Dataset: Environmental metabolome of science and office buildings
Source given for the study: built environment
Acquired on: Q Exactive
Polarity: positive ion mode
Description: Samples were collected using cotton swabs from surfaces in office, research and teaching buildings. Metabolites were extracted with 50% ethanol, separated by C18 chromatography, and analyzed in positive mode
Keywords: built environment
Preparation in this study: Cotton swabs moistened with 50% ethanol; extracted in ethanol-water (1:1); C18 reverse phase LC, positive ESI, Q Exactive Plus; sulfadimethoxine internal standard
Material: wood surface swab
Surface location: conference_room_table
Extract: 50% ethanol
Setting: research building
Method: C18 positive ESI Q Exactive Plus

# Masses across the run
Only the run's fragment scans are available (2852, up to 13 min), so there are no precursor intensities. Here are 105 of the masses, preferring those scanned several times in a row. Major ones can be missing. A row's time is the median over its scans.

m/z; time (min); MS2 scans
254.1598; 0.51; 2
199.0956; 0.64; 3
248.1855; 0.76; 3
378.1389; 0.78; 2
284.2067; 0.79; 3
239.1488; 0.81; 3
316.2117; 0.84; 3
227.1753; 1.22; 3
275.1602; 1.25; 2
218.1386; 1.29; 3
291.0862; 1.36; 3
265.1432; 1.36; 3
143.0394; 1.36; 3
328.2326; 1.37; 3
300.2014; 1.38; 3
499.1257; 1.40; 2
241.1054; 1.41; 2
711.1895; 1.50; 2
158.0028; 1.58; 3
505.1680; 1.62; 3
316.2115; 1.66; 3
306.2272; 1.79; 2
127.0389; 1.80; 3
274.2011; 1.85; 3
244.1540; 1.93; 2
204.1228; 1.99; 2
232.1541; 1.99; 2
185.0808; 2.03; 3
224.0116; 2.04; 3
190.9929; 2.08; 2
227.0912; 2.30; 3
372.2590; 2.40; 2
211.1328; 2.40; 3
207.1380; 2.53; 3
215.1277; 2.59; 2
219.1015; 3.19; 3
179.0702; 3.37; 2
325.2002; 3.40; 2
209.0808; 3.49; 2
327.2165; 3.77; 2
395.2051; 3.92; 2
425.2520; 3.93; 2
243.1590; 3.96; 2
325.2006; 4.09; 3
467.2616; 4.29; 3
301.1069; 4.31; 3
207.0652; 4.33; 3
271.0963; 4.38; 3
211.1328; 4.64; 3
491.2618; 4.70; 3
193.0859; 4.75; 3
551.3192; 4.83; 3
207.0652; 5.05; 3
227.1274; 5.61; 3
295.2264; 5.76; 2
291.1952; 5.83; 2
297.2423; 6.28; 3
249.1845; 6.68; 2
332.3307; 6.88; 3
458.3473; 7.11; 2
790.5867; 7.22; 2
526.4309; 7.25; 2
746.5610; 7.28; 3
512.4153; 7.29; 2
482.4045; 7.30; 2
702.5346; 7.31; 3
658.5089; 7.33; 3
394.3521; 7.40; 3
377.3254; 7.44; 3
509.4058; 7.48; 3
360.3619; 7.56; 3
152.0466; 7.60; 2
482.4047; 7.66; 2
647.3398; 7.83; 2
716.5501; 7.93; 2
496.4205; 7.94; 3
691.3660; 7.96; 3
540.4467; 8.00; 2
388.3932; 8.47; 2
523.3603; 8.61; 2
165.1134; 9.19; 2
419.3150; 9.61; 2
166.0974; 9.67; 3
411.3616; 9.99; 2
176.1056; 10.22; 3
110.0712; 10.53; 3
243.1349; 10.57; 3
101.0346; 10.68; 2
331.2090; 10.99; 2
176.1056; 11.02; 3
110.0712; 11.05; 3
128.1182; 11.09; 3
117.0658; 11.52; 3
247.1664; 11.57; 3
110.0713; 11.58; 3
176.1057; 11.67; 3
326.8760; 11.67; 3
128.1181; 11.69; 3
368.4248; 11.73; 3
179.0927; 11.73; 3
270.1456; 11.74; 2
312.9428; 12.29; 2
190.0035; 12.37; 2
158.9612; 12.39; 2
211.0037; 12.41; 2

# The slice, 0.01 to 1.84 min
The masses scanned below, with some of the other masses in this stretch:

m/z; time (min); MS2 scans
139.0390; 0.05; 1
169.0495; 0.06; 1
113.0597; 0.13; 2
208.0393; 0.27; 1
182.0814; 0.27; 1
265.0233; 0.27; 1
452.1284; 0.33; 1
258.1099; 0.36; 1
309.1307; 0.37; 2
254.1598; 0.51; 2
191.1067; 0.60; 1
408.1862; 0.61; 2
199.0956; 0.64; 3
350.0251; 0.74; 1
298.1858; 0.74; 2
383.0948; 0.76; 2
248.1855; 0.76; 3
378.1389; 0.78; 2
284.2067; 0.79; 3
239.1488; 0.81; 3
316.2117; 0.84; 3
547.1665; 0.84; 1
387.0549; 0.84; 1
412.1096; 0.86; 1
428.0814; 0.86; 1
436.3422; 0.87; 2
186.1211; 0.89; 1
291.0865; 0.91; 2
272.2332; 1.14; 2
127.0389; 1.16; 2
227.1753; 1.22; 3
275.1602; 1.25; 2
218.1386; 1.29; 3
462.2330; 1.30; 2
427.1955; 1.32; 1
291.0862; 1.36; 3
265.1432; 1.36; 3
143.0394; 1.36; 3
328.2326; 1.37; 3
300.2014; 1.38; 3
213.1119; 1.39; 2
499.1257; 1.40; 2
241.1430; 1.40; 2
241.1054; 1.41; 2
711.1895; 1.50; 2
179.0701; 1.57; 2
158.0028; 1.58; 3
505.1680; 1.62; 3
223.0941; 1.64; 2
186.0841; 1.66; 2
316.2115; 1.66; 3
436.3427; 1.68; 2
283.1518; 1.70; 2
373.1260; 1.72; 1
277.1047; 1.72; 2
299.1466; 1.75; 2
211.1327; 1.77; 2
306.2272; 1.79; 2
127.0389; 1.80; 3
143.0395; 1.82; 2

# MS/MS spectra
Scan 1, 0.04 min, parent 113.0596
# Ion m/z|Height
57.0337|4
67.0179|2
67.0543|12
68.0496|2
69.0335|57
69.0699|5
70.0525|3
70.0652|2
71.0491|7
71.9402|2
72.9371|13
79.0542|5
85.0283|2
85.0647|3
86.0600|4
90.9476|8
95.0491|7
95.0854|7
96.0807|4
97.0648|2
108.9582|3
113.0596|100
The ion is C6H9O2+.
Possible structures for C6H10O3 [M+H-H2O]+ (probability):
(Hydroxyethyl)methacrylate, C=C(C)C(=O)OCCO 14%
something else 86%
Peak formulas, by exact mass:
m/z 113.0596 precursor
m/z 95.0491 C6H7O+ (H2O lost)
m/z 85.0647 C5H9O+ (CO lost)
m/z 85.0283 C4H5O2+ (C2H4 lost)
m/z 71.0491 C4H7O+ (C2H2O lost)
m/z 69.0699 C5H9+ (CO2 lost)
m/z 69.0335 C4H5O+ (C2H4O lost)
m/z 67.0543 C5H7+ (CH2O2 lost)
m/z 57.0337 C3H5O+ (C3H4O lost)

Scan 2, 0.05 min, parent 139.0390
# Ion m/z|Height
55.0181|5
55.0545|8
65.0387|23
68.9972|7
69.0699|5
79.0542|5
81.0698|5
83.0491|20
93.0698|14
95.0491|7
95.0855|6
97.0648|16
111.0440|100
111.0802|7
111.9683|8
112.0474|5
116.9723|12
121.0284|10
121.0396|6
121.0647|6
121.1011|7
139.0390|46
Likely formula C7H6O3 ([M+H]+, ion C7H7O3+).
Possible structures for C7H6O3 [M+H]+ (probability):
COC1=CC(=O)C=CC1=O 13%
4-methoxycyclohexa-3,5-diene-1,2-dione, COC1=CC(=O)C(=O)C=C1 9%
3-methoxy-[1,2]benzoquinone, COC1=CC=CC(=O)C1=O 7%
2-hydroxy-5-methylcyclohexa-2,5-diene-1,4-dione, CC1=CC(=O)C(O)=CC1=O 5%
4-(hydroxymethyl)cyclohexa-3,5-diene-1,2-dione, O=C1C=CC(CO)=CC1=O 4%
something else 62%
Peak formulas, by exact mass:
m/z 139.0390 precursor
m/z 121.0284 C7H5O2+ (H2O lost)
m/z 111.0440 C6H7O2+ (CO lost)
m/z 95.0491 C6H7O+ (CO2 lost)
m/z 83.0491 C5H7O+ (C2O2 lost)
m/z 68.9972 C3HO2+ (C4H6O lost)
m/z 65.0387 C5H5+ (C2H2O3 lost)
m/z 55.0545 C4H7+ (C3O3 lost)
m/z 55.0181 C3H3O+ (C4H4O2 lost)

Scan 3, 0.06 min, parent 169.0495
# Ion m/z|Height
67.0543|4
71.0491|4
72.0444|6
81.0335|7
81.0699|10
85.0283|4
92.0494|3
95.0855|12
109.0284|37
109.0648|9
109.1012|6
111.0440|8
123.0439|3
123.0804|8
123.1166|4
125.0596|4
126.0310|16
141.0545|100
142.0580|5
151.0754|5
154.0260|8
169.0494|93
Likely formula C8H8O4 ([M+H]+, ion C8H9O4+).
Possible structures for C8H8O4 [M+H]+ (probability):
2,6-Dimethoxyquinone, COC1=CC(=O)C=C(OC)C1=O 27%
4,5-dimethoxycyclohexa-3,5-diene-1,2-dione, COC1=CC(=O)C(=O)C=C1OC 10%
2,5-Dimethoxy-1,4-benzoquinone, COC1=CC(=O)C(OC)=CC1=O 9%
3,5-dimethoxycyclohexa-3,5-diene-1,2-dione, COC1=CC(=O)C(=O)C(OC)=C1 8%
COC1=C(C)C(=O)C=C(O)C1=O (in silico) 3%
something else 43%
Peak formulas, by exact mass:
m/z 169.0494 precursor
m/z 141.0545 C7H9O3+ (CO lost)
m/z 126.0310 C6H6O3+•
m/z 125.0596 C7H9O2+ (CO2 lost)
m/z 111.0440 C6H7O2+ (C2H2O2 lost)
m/z 109.0284 C6H5O2+ (C2H4O2 lost)
m/z 81.0699 C6H9+ (C2O4 lost)
m/z 81.0335 C5H5O+ (C3H4O3 lost)
m/z 71.0491 C4H7O+ (C4H2O3 lost)
m/z 67.0543 C5H7+

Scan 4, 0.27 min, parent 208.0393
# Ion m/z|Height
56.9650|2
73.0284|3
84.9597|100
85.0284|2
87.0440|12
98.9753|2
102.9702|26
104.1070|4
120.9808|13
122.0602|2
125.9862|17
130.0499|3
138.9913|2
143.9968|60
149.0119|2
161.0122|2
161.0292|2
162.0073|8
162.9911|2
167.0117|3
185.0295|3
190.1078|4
Reads as calcium adduct ion (CaC7H10N3O2+).

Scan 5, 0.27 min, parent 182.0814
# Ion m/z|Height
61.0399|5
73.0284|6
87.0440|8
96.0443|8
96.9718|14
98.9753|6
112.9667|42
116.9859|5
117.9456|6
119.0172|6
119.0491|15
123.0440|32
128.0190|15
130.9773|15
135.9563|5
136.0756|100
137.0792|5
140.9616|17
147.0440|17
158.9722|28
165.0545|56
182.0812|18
Tentatively Tyrosine, NC(Cc1ccc(O)cc1)C(=O)O (C9H11NO3, [M+H]+).
Possible structures for C9H11NO3 [M+H]+ (probability):
Tyrosine, NC(Cc1ccc(O)cc1)C(=O)O 70%
something else 30%
Peak formulas, by exact mass:
m/z 182.0812 precursor
m/z 165.0545 C9H9O3+ (NH3 lost)
m/z 147.0440 C9H7O2+ (H2O + NH3 lost)
m/z 136.0756 C8H10NO+ (CH2O2 lost)
m/z 123.0440 C7H7O2+ (C2H5NO lost)
m/z 119.0491 C8H7O+ (CH5NO2 lost)
m/z 96.0443 C5H6NO+ (C4H6O2 lost)
m/z 87.0440 C4H7O2+ (C5H5NO lost)
m/z 73.0284 C3H5O2+

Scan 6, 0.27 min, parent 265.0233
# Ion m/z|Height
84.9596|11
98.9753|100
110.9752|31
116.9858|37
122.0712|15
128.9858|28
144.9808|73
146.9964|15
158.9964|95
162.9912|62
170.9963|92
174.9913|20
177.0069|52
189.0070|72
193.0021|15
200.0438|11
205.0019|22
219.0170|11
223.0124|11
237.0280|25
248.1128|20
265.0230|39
Reads as calcium adduct ion (CaC7H13O8+).

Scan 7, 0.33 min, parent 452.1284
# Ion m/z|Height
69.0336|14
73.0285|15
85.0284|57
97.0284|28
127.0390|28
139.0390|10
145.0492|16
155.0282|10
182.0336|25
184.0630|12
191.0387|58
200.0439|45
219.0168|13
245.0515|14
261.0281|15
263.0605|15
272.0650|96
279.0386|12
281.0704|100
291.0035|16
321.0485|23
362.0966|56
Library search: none. Formula: undetermined. Precursor loses C6H12O6 to 272.0650. Small ions: 139.0390 C7H7O3+, 127.0390 C6H7O3+, 97.0284 C5H5O2+, 85.0284 C4H5O2+, 73.0285 C3H5O2+, 69.0336 C4H5O+.

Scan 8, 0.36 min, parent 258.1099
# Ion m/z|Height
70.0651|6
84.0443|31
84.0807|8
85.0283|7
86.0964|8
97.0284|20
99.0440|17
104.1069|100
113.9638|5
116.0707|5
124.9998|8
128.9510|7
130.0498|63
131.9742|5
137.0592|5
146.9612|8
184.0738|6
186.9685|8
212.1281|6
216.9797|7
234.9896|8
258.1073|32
The ion is C8H21NO6P+.
Peak formulas, by exact mass:
m/z 258.1073 precursor
m/z 184.0738 C5H15NO4P+ (C3H6O2 lost)
m/z 137.0592 C8H9O2+
m/z 130.0498 C5H8NO3+
m/z 124.9998 C2H6O4P+
m/z 116.0707 C5H10NO2+
m/z 104.1069 C5H14NO+
m/z 99.0440 C5H7O2+
m/z 97.0284 C5H5O2+
m/z 86.0964 C5H12N+
m/z 85.0283 C4H5O2+
m/z 84.0807 C5H10N+
m/z 84.0443 C4H6NO+
m/z 70.0651 C4H8N+

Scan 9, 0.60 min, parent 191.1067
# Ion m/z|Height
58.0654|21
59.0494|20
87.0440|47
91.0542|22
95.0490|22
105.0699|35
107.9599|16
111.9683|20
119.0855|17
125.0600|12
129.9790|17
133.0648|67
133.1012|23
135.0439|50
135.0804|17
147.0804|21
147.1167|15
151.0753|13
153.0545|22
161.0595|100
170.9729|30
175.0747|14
The ion is C12H15O2+.
Peak formulas, by exact mass:
m/z 175.0747 C11H11O2+ (CH4 lost)
m/z 161.0595 C10H9O2+ (C2H6 lost)
m/z 151.0753 C9H11O2+ (C3H4 lost)
m/z 147.1167 C11H15+ (CO2 lost)
m/z 147.0804 C10H11O+ (C2H4O lost)
m/z 135.0804 C9H11O+ (C3H4O lost)
m/z 135.0439 C8H7O2+ (C4H8 lost)
m/z 133.1012 C10H13+ (C2H2O2 lost)
m/z 133.0648 C9H9O+ (C3H6O lost)
m/z 125.0600 C7H9O2+ (C5H6 lost)
m/z 119.0855 C9H11+ (C3H4O2 lost)
m/z 105.0699 C8H9+ (C4H6O2 lost)
m/z 95.0490 C6H7O+ (C6H8O lost)
m/z 91.0542 C7H7+
m/z 87.0440 C4H7O2+
m/z 59.0494 C3H7O+

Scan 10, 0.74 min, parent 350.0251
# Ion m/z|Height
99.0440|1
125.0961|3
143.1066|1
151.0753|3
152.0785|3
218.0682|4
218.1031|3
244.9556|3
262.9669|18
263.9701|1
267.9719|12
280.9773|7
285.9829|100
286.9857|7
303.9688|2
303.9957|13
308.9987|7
Likely inorganic or metal-containing ion.

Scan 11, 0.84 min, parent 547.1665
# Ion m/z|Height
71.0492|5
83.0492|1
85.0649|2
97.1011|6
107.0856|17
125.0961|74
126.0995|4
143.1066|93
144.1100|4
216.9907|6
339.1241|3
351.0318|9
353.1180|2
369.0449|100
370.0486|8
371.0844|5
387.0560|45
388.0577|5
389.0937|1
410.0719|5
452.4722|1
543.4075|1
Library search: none. Formula: undetermined. Small ions: 143.1066 C8H15O2+, 125.0961 C8H13O+, 107.0856 C8H11+, 97.1011 C7H13+.

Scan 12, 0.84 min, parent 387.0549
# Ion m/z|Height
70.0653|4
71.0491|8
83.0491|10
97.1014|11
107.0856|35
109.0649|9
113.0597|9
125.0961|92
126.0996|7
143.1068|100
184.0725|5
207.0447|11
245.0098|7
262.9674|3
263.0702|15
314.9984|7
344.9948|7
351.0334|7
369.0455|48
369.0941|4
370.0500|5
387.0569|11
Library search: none. Formula: undetermined. Precursor loses H2O to 369.0455. Small ions: 143.1068 C8H15O2+, 125.0961 C8H13O+, 113.0597 C6H9O2+, 109.0649 C7H9O+, 107.0856 C8H11+, 97.1014 C7H13+, 83.0491 C5H7O+, 71.0491 C4H7O+.

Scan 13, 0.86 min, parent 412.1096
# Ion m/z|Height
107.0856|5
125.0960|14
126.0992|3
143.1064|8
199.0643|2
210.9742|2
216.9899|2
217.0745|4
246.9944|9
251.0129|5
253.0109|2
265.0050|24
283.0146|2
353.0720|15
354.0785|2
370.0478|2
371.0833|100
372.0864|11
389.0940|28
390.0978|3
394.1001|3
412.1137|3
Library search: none. Formula: undetermined. Small ions: 143.1064 C8H15O2+, 125.0960 C8H13O+.

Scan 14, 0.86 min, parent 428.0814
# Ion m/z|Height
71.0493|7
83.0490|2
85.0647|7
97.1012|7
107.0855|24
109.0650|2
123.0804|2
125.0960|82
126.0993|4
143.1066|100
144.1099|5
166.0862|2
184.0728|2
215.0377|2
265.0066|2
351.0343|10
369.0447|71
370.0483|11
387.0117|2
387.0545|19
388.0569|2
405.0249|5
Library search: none. Formula candidates: C17H18NO12+, score 0.89. If C17H18NO12+: assigned product ions: 387.0545 C15H15O12+, 369.0447 C15H13O11+, 351.0343 C15H11O10+, 125.0960 C8H13O+, 107.0855 C8H11+, 97.1012 C7H13+, 85.0647 C5H9O+, 71.0493 C4H7O+.

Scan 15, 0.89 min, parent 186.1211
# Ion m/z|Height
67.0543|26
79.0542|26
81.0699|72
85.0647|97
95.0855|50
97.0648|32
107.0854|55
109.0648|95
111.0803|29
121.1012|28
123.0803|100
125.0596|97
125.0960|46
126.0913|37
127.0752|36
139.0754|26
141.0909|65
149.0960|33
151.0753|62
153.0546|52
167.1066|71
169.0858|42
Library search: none. Formula: undetermined.

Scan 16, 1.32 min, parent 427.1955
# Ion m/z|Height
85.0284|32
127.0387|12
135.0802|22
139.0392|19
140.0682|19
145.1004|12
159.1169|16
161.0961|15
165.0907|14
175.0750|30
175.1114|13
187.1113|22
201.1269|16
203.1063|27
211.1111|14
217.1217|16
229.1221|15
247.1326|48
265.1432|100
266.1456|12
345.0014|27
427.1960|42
Likely formula C21H30O9 ([M+H]+, ion C21H31O9+).
Peak formulas, by exact mass:
m/z 427.1960 precursor
m/z 265.1432 C15H21O4+
m/z 247.1326 C15H19O3+
m/z 229.1221 C15H17O2+
m/z 217.1217 C14H17O2+
m/z 211.1111 C15H15O+
m/z 203.1063 C13H15O2+
m/z 201.1269 C14H17O+
m/z 187.1113 C13H15O+
m/z 175.1114 C12H15O+
m/z 175.0750 C11H11O2+
m/z 165.0907 C10H13O2+
m/z 161.0961 C11H13O+
m/z 159.1169 C12H15+
m/z 145.1004 C11H13+
m/z 139.0392 C7H7O3+
m/z 135.0802 C9H11O+
m/z 127.0387 C6H7O3+
m/z 85.0284 C4H5O2+

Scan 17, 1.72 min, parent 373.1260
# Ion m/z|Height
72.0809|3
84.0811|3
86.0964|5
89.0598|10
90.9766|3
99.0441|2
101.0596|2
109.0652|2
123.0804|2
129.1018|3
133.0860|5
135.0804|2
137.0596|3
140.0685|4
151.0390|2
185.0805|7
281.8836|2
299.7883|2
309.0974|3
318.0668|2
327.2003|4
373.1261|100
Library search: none. Formula: undetermined. Small ions: 135.0804 C9H11O+, 133.0860 C6H13O3+, 129.1018 C6H13N2O+, 123.0804 C8H11O+, 109.0652 C7H9O+, 101.0596 C5H9O2+, 99.0441 C5H7O2+, 89.0598 C4H9O2+, 86.0964 C5H12N+, 84.0811 C5H10N+, 72.0809 C4H10N+. Possible markers: 133.0860 (polyethylene glycol unit), 89.0598 (polyethylene glycol unit), 86.0964 (leucine or isoleucine immonium).

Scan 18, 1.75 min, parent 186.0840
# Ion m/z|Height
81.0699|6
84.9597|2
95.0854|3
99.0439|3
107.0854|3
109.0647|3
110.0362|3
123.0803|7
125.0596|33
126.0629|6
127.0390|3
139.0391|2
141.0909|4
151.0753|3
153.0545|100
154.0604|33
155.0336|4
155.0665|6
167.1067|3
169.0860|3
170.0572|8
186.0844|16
Likely formula C9H12O4 ([M+H]+, ion C9H13O4+). What was isolated is the M+1 isotope of that ion.

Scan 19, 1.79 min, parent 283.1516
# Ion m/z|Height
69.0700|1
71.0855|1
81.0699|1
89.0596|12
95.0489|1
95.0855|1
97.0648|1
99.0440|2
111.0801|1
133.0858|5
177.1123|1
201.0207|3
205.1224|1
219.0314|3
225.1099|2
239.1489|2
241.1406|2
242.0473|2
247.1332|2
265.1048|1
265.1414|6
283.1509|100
Tentative composition C13H24NaO5+. The call may need more than this one scan.
Peak formulas, by exact mass:
m/z 283.1509 precursor
m/z 265.1414 C13H22NaO4+ (H2O lost)
m/z 241.1406 C11H22NaO4+ (C2H2O lost)
m/z 225.1099 C10H18NaO4+ (C3H6O lost)
m/z 205.1224 C13H17O2+
m/z 177.1123 C8H17O4+
m/z 133.0858 C6H13O3+
m/z 111.0801 C7H11O+
m/z 99.0440 C5H7O2+
m/z 97.0648 C6H9O+
m/z 95.0855 C7H11+
m/z 95.0489 C6H7O+
m/z 89.0596 C4H9O2+
m/z 81.0699 C6H9+
m/z 71.0855 C5H11+
m/z 69.0700 C5H9+

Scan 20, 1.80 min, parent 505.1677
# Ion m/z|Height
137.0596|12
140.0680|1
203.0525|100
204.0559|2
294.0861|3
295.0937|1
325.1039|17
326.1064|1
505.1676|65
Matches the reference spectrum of Hovetrichoside A. Formula C23H30O11, ion [M+Na]+, structure COc1cc(C(CO)C(OC2OC(CO)C(O)C(O)C2O)c2ccc(O)c(OC)c2)ccc1O. A positional isomer or stereoisomer could give the same spectrum.
Peak formulas, by exact mass:
m/z 505.1676 precursor
m/z 325.1039 C17H18NaO5+
m/z 295.0937 C16H16NaO4+
m/z 203.0525 C6H12NaO6+
m/z 137.0596 C8H9O2+

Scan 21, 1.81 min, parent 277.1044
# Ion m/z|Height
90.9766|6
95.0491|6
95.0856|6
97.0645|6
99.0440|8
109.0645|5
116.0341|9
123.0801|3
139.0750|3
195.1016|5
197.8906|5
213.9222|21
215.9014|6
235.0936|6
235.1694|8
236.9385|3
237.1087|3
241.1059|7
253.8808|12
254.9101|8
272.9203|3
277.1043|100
Tentative composition C13H18NaO5+. A better scan would help confirm this.

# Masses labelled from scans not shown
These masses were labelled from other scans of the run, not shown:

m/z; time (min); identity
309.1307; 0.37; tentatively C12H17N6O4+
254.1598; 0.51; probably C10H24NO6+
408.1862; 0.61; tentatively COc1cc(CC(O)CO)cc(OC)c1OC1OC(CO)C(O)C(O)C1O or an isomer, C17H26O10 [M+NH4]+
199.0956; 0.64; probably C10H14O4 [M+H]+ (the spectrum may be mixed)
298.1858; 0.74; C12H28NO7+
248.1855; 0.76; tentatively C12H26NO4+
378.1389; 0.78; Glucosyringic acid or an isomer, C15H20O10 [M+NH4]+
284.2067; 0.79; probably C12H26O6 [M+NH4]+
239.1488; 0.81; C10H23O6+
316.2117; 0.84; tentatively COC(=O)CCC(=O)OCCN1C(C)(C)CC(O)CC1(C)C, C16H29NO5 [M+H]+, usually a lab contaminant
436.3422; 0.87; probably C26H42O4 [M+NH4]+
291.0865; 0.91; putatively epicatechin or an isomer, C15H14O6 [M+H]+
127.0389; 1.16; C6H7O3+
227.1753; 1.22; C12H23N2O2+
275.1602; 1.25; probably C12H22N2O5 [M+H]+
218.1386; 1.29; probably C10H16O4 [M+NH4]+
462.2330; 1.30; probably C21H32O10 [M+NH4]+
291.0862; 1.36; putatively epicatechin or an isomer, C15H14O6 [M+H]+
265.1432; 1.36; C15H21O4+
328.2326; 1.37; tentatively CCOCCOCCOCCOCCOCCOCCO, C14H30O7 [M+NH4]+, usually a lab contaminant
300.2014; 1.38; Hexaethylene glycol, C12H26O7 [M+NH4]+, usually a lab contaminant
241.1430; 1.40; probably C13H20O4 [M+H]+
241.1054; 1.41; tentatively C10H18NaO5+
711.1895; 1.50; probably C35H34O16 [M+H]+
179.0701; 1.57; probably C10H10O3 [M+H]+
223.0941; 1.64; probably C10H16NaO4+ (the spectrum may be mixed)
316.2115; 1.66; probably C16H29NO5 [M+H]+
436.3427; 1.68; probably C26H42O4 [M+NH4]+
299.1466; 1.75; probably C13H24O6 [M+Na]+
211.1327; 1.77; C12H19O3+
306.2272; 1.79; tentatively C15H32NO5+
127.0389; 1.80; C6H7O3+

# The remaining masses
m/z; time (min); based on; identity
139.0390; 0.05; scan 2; probably C7H6O3 [M+H]+
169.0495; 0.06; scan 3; probably C8H8O4 [M+H]+
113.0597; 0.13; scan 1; C6H9O2+
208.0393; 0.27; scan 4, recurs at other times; probably a calcium adduct ion (perhaps background, or a peak's tail)
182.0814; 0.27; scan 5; tentatively Tyrosine, C9H11NO3 [M+H]+
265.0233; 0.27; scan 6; probably a calcium adduct ion
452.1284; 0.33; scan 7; not assigned
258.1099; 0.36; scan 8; C8H21NO6P+
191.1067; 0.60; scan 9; C12H15O2+
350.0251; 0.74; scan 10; probably an inorganic or metal-containing ion
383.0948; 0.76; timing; probably [M+Na]+ of the molecule that gives 378.1389 (Glucosyringic acid or an isomer)
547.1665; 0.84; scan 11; not assigned
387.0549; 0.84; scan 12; not assigned
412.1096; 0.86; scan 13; not assigned
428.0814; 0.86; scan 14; not assigned
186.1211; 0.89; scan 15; not assigned
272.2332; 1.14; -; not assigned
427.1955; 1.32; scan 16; probably C21H30O9 [M+H]+
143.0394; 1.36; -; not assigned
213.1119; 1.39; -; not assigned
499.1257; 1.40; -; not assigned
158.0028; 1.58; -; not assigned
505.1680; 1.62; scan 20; putatively Hovetrichoside A or an isomer, C23H30O11 [M+Na]+
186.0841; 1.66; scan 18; perhaps an isotope peak of C9H13O4+
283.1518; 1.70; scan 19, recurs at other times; tentatively C13H24NaO5+ (perhaps background, or a peak's tail)
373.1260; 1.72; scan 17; not assigned
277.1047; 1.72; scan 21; tentatively C13H18NaO5+
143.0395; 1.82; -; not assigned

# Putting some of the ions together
- At 0.78 min, 2 masses probably come from one molecule, Glucosyringic acid or an isomer (C15H20O10): 378.1389 [M+NH4]+ and 383.0948 [M+Na]+.